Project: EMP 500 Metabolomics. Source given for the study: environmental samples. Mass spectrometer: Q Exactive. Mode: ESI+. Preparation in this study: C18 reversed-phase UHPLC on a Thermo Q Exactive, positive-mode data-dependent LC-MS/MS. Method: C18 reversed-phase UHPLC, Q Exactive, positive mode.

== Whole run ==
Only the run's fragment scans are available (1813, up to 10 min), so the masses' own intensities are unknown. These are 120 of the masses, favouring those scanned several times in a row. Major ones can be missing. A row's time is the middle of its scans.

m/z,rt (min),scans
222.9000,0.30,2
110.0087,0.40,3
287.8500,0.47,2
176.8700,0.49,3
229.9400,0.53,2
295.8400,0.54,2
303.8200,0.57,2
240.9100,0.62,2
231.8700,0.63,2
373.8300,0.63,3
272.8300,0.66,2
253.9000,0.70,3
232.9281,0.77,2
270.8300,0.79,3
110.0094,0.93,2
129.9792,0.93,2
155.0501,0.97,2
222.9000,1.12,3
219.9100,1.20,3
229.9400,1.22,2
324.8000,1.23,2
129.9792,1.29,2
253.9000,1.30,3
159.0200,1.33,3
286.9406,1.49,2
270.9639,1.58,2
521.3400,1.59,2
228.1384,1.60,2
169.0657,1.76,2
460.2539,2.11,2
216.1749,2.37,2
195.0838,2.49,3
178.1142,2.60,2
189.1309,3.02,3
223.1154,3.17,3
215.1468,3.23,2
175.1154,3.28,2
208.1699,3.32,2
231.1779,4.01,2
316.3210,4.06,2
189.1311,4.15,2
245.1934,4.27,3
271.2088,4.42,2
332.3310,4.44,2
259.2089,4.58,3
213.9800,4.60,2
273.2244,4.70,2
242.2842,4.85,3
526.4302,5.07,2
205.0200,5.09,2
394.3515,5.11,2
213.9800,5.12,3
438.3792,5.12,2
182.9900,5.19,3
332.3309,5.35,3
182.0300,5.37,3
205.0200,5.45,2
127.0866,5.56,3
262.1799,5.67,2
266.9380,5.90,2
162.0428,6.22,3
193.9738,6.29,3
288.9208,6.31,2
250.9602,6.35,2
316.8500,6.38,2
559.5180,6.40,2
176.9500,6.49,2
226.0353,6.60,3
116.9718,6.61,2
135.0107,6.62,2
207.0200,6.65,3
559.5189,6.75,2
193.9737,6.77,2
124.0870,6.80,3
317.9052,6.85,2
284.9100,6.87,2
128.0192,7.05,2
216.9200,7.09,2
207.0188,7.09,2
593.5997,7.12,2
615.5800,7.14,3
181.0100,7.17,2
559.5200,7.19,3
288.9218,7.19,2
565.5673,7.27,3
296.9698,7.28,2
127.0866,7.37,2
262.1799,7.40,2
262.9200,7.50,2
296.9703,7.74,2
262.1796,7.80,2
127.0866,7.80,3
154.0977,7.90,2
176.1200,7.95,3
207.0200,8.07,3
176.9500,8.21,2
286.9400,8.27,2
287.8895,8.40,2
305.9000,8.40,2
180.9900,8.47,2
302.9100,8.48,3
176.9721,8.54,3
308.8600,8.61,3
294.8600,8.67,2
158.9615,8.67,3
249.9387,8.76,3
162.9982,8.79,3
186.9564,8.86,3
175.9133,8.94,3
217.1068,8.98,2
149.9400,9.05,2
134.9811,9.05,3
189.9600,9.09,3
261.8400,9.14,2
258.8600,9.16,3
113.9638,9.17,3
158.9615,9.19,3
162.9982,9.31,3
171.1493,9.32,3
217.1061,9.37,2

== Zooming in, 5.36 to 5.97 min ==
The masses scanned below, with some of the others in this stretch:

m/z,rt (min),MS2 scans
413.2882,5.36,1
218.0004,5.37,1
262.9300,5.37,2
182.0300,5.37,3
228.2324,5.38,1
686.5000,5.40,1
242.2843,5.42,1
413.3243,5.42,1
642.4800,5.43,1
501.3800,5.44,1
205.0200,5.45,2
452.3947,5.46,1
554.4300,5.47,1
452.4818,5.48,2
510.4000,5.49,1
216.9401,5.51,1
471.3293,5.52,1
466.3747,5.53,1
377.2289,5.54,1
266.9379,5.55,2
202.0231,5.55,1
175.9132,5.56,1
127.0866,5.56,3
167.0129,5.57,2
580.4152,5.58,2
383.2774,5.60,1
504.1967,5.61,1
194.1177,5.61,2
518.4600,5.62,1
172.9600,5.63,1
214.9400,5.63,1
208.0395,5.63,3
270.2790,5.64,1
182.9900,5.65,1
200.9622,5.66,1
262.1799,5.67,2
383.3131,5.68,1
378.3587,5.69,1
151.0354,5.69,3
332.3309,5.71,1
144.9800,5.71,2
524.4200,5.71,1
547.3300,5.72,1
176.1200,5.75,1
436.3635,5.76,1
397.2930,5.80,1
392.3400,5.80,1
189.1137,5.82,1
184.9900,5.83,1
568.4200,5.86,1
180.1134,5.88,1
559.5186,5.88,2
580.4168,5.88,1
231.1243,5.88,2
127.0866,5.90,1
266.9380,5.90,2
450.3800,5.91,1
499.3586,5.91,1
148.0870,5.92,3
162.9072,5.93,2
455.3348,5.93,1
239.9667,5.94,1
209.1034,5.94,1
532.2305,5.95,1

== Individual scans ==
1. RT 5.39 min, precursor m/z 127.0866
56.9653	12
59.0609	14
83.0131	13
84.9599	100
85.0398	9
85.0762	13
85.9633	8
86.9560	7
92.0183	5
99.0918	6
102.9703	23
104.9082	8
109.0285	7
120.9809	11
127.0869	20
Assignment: Ion C6H11N2O+, likely [M+H]+ of C6H10N2O; structure open. Much of the strong signal is not assigned to this ion.

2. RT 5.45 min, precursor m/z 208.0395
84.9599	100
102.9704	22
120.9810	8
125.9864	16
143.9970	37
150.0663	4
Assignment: Reads as calcium adduct ion (CaC7H10N3O2+). Confidence 0.80.

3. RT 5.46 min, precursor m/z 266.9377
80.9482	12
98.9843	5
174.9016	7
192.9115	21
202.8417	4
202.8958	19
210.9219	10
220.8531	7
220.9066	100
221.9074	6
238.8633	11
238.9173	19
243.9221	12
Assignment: Reads as inorganic or metal-containing ion. Confidence 0.80.

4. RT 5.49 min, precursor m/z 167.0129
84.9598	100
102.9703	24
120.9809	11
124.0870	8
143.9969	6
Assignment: Reads as calcium adduct ion (CaC5H7N2O2+). Confidence 0.89.

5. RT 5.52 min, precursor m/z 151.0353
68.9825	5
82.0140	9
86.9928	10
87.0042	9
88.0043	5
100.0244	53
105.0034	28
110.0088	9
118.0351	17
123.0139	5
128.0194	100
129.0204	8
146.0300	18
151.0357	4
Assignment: Reads as magnesium adduct ion (MgC5H7N2O2+). Confidence 0.79.

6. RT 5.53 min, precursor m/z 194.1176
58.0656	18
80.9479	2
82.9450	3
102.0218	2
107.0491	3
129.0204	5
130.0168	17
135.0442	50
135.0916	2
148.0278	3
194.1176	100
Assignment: Ion formula probably C11H16NO2+. Confidence 0.58.
Possible structures for C11H16NO2 [M]+ (probability): 26% (4-carboxyphenyl)methyl-trimethylazanium, C[N+](C)(C)Cc1ccc(C(=O)O)cc1 | 74% other
Peak formulas, by exact mass: 194.1176: precursor | 135.0442: C8H7O2+ | 107.0491: C7H7O+ | 58.0656: C3H8N+

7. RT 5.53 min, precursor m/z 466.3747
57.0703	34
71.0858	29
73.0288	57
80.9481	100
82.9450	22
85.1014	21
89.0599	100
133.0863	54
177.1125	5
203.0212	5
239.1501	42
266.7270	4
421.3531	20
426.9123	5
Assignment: Ion C24H52NO7+, likely [M+NH4]+ of C24H48O7; structure open. Confidence 0.88. Likely class: Carboxylic acids and derivatives.
Possible structures for C24H48O7 [M+NH4]+ (probability): 7% CCCCCCCCCCCCCC(=O)OCCOCCOCCOCCOCCO | 7% CCCCCCCCCCCCCOCCOCCOCCOCCOCCOC=O (in silico) | 4% CCCCCCCCCCCCOCCOCCOCCOCCOCCOC(C)=O | 82% other
Peak formulas, by exact mass: 421.3531: C23H49O6+ | 239.1501: C10H23O6+ | 85.1014: C6H13+ | 73.0288: C3H5O2+ | 71.0858: C5H11+ | 57.0703: C4H9+

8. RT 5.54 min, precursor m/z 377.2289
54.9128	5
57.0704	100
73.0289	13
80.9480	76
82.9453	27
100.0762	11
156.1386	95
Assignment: Formula: undetermined. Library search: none.

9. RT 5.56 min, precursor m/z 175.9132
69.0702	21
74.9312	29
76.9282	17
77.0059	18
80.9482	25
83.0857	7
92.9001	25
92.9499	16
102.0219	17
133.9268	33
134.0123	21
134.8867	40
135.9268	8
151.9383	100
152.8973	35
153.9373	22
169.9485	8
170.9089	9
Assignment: Reads as inorganic or metal-containing ion. This scan alone may not settle the call. Confidence 0.78.

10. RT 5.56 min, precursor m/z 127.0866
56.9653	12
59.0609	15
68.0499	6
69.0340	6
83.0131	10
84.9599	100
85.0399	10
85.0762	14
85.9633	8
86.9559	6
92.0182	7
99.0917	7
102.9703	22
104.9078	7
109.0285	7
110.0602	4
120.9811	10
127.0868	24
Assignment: Ion C6H11N2O+, likely [M+H]+ of C6H10N2O; structure open. Much of the strong signal is not assigned to this ion.

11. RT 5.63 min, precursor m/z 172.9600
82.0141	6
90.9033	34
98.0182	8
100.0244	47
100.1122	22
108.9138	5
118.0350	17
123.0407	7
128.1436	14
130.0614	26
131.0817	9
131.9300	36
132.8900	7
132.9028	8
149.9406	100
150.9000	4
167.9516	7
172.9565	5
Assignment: Reads as inorganic or metal-containing ion. Confidence 0.80.

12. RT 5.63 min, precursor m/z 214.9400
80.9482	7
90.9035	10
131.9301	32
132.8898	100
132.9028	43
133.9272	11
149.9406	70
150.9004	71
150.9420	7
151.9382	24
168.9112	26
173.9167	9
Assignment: Reads as inorganic or metal-containing ion. Confidence 0.65.

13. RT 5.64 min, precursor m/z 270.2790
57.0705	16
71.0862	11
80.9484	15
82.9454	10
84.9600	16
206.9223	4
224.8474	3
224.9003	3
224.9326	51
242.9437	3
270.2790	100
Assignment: Ion formula probably C17H36NO+.

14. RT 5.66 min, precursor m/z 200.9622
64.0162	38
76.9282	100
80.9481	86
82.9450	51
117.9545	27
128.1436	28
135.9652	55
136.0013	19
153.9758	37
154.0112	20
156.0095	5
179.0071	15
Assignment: Reads as inorganic or metal-containing ion. Confidence 0.65.

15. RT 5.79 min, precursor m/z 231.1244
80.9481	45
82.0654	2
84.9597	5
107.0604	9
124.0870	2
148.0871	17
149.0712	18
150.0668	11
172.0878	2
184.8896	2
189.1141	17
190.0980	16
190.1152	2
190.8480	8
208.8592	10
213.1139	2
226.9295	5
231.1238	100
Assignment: Ion formula C12H15N4O+; adduct and structure open. This scan alone may not settle the call. Confidence 0.98.
Peak formulas, by exact mass: 231.1238: precursor | 213.1139: C12H13N4+ | 190.0980: C10H12N3O+ | 189.1141: C10H13N4+ | 172.0878: C10H10N3+ | 150.0668: C7H8N3O+ | 149.0712: C8H9N2O+ | 148.0871: C8H10N3+ | 124.0870: C6H10N3+ | 107.0604: C6H7N2+ | 82.0654: C5H8N+

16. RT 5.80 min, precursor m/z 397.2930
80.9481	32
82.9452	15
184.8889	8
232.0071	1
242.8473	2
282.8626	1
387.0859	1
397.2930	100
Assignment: Ion formula probably C23H41O5+. This scan alone may not settle the call.

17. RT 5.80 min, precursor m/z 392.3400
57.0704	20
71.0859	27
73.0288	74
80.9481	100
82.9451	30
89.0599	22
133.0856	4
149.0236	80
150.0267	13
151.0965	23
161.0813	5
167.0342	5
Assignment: Ion C21H46NO5+, likely [M+NH4]+ of C21H42O5; structure open.

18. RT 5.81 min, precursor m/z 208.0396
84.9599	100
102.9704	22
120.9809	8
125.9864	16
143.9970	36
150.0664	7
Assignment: Reads as calcium adduct ion (CaC7H10N3O2+). Confidence 0.80.

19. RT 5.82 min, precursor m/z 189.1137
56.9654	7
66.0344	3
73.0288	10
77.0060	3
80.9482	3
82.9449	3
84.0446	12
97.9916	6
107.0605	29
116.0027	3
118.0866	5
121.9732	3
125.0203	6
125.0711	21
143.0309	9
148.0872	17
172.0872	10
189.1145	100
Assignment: Ion formula C10H13N4+; adduct and structure open.

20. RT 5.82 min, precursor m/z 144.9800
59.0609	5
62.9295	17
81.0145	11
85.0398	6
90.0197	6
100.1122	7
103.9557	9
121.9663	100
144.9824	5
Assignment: Reads as inorganic or metal-containing ion. This scan alone may not settle the call. Confidence 0.77.

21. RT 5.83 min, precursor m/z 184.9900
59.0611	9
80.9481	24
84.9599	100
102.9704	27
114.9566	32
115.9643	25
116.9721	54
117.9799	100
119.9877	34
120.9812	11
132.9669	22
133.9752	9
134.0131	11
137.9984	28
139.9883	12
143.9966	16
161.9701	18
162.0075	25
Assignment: Reads as inorganic or metal-containing ion. Confidence 0.80.

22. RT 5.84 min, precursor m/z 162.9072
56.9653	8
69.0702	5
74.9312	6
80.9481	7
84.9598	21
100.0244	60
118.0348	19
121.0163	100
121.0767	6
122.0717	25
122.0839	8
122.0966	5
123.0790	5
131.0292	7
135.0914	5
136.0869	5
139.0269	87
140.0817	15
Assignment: Formula: undetermined. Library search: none.

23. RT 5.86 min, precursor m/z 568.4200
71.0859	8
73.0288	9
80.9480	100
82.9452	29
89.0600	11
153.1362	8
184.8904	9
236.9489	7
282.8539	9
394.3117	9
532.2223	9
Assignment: Formula: undetermined. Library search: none.

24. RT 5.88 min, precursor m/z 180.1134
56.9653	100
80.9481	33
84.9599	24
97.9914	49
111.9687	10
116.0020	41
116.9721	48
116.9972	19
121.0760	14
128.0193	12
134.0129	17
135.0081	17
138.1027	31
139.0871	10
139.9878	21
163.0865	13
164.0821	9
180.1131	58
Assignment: Ion formula probably C9H14N3O+. This scan alone may not settle the call. Much of the strong signal is not assigned to this ion.

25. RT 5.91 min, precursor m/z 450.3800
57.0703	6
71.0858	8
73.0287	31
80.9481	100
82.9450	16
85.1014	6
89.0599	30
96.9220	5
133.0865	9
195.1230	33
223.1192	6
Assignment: Ion formula C24H52NO6+; adduct and structure open. This scan alone may not settle the call.

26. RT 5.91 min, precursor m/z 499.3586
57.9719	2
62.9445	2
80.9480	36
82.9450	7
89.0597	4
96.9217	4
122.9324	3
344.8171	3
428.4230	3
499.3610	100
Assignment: Ion formula probably C26H52NaO7+. This ion alone may not settle the call.

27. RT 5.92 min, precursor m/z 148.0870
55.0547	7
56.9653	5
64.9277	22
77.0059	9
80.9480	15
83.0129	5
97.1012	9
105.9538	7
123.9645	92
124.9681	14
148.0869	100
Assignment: Ion formula probably C8H10N3+. Much of the strong signal is not assigned to this ion.

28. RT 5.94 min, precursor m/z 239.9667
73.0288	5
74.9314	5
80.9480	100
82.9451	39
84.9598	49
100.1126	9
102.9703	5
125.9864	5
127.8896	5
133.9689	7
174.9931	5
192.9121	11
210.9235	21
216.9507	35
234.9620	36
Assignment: Reads as inorganic or metal-containing ion. Confidence 0.80.

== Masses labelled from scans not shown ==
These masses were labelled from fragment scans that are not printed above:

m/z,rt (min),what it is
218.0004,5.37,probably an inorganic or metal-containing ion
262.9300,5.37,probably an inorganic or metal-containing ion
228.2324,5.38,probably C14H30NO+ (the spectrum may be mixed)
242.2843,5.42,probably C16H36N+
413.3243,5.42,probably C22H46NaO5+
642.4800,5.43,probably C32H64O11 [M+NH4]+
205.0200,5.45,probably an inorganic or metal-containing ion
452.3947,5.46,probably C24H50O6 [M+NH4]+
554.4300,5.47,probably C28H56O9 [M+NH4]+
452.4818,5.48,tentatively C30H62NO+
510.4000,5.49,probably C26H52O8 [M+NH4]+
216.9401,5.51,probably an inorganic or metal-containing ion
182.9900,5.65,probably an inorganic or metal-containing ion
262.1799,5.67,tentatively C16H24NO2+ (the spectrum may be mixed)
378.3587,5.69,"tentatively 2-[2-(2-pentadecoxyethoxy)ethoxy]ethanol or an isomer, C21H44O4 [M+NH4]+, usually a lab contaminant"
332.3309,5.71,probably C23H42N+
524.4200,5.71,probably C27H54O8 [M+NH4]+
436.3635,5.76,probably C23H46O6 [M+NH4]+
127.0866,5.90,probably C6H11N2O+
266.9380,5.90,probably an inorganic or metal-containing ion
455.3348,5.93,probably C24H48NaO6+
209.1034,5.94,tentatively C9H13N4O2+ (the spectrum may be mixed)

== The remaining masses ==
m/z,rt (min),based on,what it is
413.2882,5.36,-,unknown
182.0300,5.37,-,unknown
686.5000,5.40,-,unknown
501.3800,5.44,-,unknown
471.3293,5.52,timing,probably [M+Na]+ of the molecule that gives 466.3747 (C24H48O7)
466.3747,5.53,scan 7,probably C24H48O7 [M+NH4]+
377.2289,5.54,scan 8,unknown
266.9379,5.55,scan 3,probably an inorganic or metal-containing ion
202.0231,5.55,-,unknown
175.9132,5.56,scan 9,probably an inorganic or metal-containing ion
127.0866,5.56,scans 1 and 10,probably C6H10N2O [M+H]+ (the spectrum may be mixed)
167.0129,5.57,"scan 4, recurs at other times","probably a calcium adduct ion (perhaps background, or a peak's tail)"
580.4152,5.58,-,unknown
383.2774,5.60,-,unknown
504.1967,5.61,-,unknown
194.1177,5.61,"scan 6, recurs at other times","tentatively C11H16NO2+ (perhaps background, or a peak's tail)"
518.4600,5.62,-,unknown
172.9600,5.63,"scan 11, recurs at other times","probably an inorganic or metal-containing ion (perhaps background, or a peak's tail)"
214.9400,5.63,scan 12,probably an inorganic or metal-containing ion
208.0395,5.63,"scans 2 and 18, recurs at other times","probably a calcium adduct ion (perhaps background, or a peak's tail)"
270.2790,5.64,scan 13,tentatively C17H36NO+
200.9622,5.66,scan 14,probably an inorganic or metal-containing ion
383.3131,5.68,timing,"probably [M+Na]+ of the molecule that gives 378.3587 (tentatively 2-[2-(2-pentadecoxyethoxy)ethoxy]ethanol or an isomer), usually a lab contaminant"
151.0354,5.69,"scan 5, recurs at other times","probably a magnesium adduct ion (perhaps background, or a peak's tail)"
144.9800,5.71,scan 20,probably an inorganic or metal-containing ion
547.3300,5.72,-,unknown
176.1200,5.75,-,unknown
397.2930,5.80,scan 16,tentatively C23H41O5+
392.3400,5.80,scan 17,probably C21H42O5 [M+NH4]+
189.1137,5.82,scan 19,probably C10H13N4+
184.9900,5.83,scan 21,probably an inorganic or metal-containing ion
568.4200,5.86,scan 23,unknown
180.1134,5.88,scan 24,tentatively C9H14N3O+ (the spectrum may be mixed)
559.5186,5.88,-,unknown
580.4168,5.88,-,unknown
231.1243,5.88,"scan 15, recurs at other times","probably C12H15N4O+ (perhaps background, or a peak's tail)"
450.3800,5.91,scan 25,probably C24H52NO6+
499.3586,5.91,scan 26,tentatively C26H52NaO7+
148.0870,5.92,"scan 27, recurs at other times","tentatively C8H10N3+ (the spectrum may be mixed) (perhaps background, or a peak's tail)"
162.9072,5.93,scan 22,unknown
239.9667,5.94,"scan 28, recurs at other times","probably an inorganic or metal-containing ion (perhaps background, or a peak's tail)"
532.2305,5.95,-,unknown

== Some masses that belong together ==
- At 5.53 min, 2 masses probably come from one molecule, C24H48O7: 466.3747 [M+NH4]+ and 471.3293 [M+Na]+.
- At 5.69 min, 2 masses probably come from one molecule, tentatively 2-[2-(2-pentadecoxyethoxy)ethoxy]ethanol or an isomer (C21H44O4), usually a lab contaminant: 378.3587 [M+NH4]+ and 383.3131 [M+Na]+.